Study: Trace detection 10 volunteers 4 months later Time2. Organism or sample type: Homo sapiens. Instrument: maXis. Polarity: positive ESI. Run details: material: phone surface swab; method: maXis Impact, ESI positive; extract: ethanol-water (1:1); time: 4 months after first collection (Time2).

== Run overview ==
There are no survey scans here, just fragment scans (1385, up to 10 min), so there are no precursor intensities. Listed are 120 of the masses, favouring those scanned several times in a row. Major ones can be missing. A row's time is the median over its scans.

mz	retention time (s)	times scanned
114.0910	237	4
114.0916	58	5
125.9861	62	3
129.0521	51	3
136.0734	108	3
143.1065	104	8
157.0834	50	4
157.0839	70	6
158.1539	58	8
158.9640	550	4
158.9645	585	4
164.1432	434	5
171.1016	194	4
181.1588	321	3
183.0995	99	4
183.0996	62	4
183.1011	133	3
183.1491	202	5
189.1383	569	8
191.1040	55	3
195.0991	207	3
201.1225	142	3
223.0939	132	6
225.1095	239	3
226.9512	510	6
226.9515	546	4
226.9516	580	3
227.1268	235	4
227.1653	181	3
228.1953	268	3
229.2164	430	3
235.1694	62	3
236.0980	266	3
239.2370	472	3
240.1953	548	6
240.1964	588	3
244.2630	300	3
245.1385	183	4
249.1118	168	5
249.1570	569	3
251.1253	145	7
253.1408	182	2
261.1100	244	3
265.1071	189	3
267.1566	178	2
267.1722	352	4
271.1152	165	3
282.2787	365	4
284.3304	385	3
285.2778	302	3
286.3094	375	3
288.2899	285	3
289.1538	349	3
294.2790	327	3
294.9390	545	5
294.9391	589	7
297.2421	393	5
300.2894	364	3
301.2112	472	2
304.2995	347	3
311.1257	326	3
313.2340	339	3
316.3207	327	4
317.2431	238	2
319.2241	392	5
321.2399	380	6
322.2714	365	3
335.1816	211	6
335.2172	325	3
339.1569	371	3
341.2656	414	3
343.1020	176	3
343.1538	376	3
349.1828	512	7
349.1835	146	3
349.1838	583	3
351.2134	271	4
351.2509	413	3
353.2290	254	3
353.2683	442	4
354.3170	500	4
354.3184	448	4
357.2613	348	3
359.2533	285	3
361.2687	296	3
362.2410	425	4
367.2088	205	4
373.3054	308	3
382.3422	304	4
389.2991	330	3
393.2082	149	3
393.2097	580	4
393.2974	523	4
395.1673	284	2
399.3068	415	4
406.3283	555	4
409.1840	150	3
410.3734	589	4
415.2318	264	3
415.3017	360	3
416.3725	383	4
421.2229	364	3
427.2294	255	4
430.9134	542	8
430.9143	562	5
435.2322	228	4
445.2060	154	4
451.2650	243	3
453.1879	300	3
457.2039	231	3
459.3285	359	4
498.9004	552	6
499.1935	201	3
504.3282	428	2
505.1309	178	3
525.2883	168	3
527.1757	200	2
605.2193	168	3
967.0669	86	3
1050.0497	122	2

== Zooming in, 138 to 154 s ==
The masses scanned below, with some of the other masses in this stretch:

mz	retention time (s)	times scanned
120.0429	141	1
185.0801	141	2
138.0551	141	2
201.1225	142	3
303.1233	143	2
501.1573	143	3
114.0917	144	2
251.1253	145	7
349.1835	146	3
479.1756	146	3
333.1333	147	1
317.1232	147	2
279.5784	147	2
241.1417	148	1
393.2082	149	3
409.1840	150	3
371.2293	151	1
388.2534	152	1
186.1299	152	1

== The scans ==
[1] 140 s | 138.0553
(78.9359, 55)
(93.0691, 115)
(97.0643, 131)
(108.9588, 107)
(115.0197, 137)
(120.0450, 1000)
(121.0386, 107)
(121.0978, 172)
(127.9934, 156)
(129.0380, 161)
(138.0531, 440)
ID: Best ion formula, uncertain: C7H8NO2+.

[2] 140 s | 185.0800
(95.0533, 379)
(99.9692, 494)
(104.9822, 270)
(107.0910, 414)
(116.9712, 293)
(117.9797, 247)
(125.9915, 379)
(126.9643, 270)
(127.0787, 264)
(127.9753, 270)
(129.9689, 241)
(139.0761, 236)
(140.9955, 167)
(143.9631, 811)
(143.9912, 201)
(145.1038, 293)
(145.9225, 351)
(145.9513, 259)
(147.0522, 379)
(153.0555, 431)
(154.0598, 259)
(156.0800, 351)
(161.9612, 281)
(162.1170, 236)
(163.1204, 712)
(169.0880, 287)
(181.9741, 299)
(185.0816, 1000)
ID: Composition C9H13O4+; not identified further. A better scan would help confirm this. Much of the strong signal is not assigned to this ion.

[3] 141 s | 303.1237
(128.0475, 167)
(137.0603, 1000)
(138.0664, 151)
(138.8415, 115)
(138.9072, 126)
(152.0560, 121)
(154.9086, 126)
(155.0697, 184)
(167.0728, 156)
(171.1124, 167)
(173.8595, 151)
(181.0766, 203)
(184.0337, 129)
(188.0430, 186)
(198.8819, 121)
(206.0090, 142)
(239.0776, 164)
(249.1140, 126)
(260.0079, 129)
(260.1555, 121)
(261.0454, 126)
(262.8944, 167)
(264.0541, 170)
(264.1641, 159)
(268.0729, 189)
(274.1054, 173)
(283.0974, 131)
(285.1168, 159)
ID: Best ion formula, uncertain: C17H19O5+. Much of the strong signal is not assigned to this ion.

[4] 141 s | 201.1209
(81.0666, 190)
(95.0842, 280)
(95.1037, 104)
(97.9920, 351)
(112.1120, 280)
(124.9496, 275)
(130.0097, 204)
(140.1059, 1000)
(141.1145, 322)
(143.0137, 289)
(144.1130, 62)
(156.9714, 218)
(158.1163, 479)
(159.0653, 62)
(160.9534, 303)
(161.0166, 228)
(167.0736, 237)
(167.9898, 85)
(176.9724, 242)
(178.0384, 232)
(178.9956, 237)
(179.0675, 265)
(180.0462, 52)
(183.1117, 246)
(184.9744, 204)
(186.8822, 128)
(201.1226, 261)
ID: Composition C9H17N2O3+; not identified further. A better scan would help confirm this.

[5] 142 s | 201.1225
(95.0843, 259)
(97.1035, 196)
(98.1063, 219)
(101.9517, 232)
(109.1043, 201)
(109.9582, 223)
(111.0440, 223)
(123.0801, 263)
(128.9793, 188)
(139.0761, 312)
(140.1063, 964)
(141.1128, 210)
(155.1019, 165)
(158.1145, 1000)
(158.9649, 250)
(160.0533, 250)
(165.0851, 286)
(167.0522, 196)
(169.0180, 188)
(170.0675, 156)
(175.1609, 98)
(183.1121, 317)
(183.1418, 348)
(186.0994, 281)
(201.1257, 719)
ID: Composition C9H17N2O3+; not identified further. A better scan would help confirm this.

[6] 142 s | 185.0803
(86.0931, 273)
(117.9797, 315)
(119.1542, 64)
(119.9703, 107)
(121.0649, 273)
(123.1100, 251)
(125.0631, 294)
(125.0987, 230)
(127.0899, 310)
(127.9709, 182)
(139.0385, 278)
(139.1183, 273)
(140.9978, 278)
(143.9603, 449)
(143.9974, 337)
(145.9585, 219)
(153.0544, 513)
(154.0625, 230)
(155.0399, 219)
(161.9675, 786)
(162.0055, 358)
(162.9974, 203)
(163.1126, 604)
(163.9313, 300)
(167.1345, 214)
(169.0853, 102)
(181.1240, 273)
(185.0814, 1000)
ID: Best ion formula, uncertain: C9H13O4+. A better scan would help confirm this. Much of the strong signal is not assigned to this ion.

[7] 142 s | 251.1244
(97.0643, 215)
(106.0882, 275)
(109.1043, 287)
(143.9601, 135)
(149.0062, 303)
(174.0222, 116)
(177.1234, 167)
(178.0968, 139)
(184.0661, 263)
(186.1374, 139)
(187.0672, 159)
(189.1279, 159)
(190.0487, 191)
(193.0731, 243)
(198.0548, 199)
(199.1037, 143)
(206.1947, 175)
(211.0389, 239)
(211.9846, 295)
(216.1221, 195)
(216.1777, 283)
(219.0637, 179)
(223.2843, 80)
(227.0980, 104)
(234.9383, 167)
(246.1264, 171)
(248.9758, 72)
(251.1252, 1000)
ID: Best ion formula, uncertain: C14H19O4+. May be an in-source fragment. Much of the strong signal is not assigned to this ion.

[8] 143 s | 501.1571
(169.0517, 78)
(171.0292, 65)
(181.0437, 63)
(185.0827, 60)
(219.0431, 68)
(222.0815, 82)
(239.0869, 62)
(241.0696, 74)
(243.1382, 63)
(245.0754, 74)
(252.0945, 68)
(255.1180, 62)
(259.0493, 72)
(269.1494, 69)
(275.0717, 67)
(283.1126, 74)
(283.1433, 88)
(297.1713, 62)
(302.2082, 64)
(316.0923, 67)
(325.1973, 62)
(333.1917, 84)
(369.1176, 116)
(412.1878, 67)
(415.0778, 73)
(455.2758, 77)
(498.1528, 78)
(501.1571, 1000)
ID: [M+Na]+ of C20H30O13; a weak lead is Kelampayoside A, COc1cc(OC2OC(COC3OCC(O)(CO)C3O)C(O)C(O)C2O)cc(OC)c1OC or something close to it. This ion alone may not settle the call.
Peak assignments:
171.0292 = C7H7O5+
185.0827 = C9H13O4+
243.1382 = C16H19O2+
245.0754 = C12H14NaO4+
269.1494 = C16H22NaO2+
283.1126 = C12H20NaO6+
297.1713 = C16H25O5+
501.1571 = C20H30NaO13+ (precursor)

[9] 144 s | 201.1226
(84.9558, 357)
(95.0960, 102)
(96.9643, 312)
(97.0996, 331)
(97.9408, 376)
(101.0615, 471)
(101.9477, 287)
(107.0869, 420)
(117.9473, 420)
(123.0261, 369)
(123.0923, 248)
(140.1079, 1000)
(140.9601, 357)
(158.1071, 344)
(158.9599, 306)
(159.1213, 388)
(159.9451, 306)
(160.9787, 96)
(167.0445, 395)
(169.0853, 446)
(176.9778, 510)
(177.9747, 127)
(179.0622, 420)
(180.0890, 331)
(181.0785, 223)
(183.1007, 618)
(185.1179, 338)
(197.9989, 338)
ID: Composition C9H17N2O3+; not identified further. A better scan would help confirm this. Much of the strong signal is not assigned to this ion.

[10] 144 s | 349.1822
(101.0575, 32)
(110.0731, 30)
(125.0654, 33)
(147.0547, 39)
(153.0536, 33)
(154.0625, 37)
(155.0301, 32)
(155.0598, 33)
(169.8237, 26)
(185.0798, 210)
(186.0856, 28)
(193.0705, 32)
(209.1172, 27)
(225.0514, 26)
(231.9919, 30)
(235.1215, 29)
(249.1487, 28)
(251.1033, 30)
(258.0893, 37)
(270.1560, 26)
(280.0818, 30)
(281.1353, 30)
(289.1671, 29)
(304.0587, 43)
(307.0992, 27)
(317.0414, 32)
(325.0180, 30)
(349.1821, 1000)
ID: Best ion formula, uncertain: C14H30NaO8+. This ion alone may not settle the call.

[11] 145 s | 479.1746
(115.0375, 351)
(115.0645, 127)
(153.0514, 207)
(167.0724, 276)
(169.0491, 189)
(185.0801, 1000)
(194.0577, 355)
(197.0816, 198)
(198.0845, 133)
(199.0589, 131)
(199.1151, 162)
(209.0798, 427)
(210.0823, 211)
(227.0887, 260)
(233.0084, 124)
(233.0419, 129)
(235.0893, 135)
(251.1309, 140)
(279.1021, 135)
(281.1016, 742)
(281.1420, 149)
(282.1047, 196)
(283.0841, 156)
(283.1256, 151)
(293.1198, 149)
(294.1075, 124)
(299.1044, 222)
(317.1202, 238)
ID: Comes out with scan 8, and together they fit one molecule, C20H30O13, as [M+Na]+ there and [M+H]+ here. [M+H]+ of C20H30O13; a weak lead is Kelampayoside A, COc1cc(OC2OC(COC3OCC(O)(CO)C3O)C(O)C(O)C2O)cc(OC)c1OC or something close to it.
Peak assignments:
115.0375 = C5H7O3+
169.0491 = C8H9O4+
185.0801 = C9H13O4+
197.0816 = C10H13O4+
199.0589 = C9H11O5+
209.0798 = C11H13O4+
227.0887 = C11H15O5+
233.0419 = C12H9O5+
281.1016 = C14H17O6+
283.0841 = C13H15O7+
293.1198 = C12H21O8+
317.1202 = C14H21O8+
Candidates for C20H30O13 [M+H]+, with the chance of each:
Kelampayoside A, COc1cc(OC2OC(COC3OCC(O)(CO)C3O)C(O)C(O)C2O)cc(OC)c1OC: 15%
COc1cc(OC2OC(COC3OCC(O)C(O)C3O)C(O)C(O)C2O)cc(OC)c1OC: 9%
not listed: 76%

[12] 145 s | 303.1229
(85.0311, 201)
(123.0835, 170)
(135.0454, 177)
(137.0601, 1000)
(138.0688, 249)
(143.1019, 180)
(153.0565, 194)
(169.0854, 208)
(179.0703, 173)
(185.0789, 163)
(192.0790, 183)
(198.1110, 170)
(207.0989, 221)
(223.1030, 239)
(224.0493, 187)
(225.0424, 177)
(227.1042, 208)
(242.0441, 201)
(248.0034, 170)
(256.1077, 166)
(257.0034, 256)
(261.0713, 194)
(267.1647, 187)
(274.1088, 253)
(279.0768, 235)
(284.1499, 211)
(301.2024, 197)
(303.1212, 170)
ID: Best ion formula, uncertain: C17H19O5+. A better scan would help confirm this. Much of the strong signal is not assigned to this ion.

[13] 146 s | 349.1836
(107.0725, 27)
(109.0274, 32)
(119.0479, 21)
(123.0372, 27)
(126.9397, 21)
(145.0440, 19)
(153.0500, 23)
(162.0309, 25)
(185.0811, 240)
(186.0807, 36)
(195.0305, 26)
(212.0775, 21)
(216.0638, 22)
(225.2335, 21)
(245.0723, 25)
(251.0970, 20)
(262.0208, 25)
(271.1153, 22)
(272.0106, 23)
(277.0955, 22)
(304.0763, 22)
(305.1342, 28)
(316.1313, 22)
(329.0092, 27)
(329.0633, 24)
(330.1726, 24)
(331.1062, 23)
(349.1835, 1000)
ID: [M+Na]+ of C14H30O8; a weak lead is heptaethylene glycol, OCCOCCOCCOCCOCCOCCOCCO or something close to it. This ion alone may not settle the call.
Peak assignments:
185.0811 = C9H13O4+
349.1835 = C14H30NaO8+ (precursor)

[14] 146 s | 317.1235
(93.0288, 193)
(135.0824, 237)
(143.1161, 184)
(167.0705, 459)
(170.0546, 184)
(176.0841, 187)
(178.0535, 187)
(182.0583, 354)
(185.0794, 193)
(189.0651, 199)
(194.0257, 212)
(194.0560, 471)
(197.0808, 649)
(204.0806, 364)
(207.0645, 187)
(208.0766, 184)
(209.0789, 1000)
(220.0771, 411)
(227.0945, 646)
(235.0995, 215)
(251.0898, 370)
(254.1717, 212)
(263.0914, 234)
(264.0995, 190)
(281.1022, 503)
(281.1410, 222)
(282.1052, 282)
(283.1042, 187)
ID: Best ion formula, uncertain: C14H21O8+.
Peak assignments:
167.0705 = C9H11O3+
185.0794 = C9H13O4+
197.0808 = C10H13O4+
207.0645 = C11H11O4+
209.0789 = C11H13O4+
251.0898 = C13H15O5+
263.0914 = C14H15O5+
281.1022 = C14H17O6+

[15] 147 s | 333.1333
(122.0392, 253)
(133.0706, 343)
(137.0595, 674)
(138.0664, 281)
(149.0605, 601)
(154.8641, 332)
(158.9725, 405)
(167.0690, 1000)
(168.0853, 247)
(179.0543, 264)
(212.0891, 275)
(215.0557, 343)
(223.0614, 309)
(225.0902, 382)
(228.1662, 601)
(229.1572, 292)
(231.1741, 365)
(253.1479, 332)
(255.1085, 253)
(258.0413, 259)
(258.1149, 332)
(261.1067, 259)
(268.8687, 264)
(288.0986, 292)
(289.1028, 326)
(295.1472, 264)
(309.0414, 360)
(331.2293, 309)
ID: Best ion formula, uncertain: C18H21O6+.

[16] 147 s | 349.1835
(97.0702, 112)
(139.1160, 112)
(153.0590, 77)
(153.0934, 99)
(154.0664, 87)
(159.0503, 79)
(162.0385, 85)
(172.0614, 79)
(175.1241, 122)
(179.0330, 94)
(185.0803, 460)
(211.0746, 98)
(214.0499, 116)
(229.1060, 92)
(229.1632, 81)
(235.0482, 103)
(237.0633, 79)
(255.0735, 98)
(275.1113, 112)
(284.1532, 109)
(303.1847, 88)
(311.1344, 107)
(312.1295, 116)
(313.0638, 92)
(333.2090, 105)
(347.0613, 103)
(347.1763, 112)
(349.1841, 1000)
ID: Best ion formula, uncertain: C14H30NaO8+. This ion alone may not settle the call.

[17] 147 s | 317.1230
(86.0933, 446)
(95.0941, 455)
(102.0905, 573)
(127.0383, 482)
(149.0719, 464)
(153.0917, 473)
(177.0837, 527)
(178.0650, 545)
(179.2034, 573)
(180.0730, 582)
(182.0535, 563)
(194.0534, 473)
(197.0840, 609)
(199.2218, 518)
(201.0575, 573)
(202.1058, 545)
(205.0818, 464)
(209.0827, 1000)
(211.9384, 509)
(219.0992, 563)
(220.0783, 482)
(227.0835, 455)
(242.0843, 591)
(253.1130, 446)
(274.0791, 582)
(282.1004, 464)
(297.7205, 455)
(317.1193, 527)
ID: Best ion formula, uncertain: C14H21O8+. A better scan would help confirm this. Much of the strong signal is not assigned to this ion.

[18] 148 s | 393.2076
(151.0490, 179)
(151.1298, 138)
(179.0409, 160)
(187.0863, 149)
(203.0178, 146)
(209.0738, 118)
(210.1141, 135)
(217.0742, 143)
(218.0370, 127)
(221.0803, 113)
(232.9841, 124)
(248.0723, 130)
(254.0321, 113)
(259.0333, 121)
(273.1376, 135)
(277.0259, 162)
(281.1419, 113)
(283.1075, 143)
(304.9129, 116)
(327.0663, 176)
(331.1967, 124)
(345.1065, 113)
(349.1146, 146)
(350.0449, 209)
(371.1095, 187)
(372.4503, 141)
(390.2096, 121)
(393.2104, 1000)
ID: Best ion formula, uncertain: C16H34NaO9+. This ion alone may not settle the call. Much of the strong signal is not assigned to this ion.

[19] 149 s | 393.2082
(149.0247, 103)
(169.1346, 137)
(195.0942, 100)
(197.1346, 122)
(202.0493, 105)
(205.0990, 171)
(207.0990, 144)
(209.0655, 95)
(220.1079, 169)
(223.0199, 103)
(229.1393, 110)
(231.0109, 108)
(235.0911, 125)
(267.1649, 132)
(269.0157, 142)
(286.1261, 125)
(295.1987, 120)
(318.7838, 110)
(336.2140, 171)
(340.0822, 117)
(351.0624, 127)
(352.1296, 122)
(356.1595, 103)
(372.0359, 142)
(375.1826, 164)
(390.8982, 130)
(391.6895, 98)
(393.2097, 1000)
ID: Best ion formula, uncertain: C16H34NaO9+. This ion alone may not settle the call.

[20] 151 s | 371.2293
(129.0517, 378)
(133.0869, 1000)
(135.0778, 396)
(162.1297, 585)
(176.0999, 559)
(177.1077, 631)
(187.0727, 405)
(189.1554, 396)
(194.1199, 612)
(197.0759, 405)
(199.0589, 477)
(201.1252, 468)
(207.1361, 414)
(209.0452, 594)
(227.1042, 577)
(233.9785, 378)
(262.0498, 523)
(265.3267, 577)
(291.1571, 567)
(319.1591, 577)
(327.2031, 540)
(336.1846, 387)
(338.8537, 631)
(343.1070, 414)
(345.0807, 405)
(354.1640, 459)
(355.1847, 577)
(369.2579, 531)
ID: Best ion formula, uncertain: C16H35O9+. A better scan would help confirm this. Much of the strong signal is not assigned to this ion.

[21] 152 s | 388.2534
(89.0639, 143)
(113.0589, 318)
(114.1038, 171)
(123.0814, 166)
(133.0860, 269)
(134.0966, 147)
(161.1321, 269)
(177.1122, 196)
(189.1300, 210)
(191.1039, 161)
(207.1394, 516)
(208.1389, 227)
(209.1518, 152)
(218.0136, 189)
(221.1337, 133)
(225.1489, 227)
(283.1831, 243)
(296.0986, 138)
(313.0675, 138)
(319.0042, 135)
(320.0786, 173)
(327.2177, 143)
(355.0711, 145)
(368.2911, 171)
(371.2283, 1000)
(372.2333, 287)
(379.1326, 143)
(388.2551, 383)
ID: Best ion formula, uncertain: C16H38NO9+. A better scan would help confirm this.

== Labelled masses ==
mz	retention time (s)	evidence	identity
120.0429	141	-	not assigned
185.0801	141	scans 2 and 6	probably C9H13O4+ (the spectrum may be mixed)
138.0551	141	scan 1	tentatively C7H8NO2+
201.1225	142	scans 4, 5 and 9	probably C9H17N2O3+
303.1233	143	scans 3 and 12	tentatively C17H19O5+ (the spectrum may be mixed)
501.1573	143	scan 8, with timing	probably [M+Na]+ of the molecule that gives 479.1756 (tentatively Kelampayoside A or an isomer)
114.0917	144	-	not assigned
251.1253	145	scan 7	tentatively C14H19O4+ (the spectrum may be mixed)
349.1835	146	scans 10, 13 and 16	tentatively heptaethylene glycol or an isomer, C14H30O8 [M+Na]+, usually a lab contaminant
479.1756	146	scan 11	tentatively Kelampayoside A or an isomer, C20H30O13 [M+H]+
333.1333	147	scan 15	tentatively C18H21O6+
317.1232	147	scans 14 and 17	tentatively C14H21O8+
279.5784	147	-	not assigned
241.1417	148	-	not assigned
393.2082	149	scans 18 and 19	tentatively C16H34NaO9+ (the spectrum may be mixed)
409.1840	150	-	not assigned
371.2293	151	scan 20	tentatively C16H35O9+ (the spectrum may be mixed)
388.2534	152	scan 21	tentatively C16H38NO9+
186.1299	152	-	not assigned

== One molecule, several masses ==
- At 146 s, 2 masses probably come from one molecule, tentatively Kelampayoside A or an isomer (C20H30O13): 479.1756 [M+H]+ and 501.1573 [M+Na]+.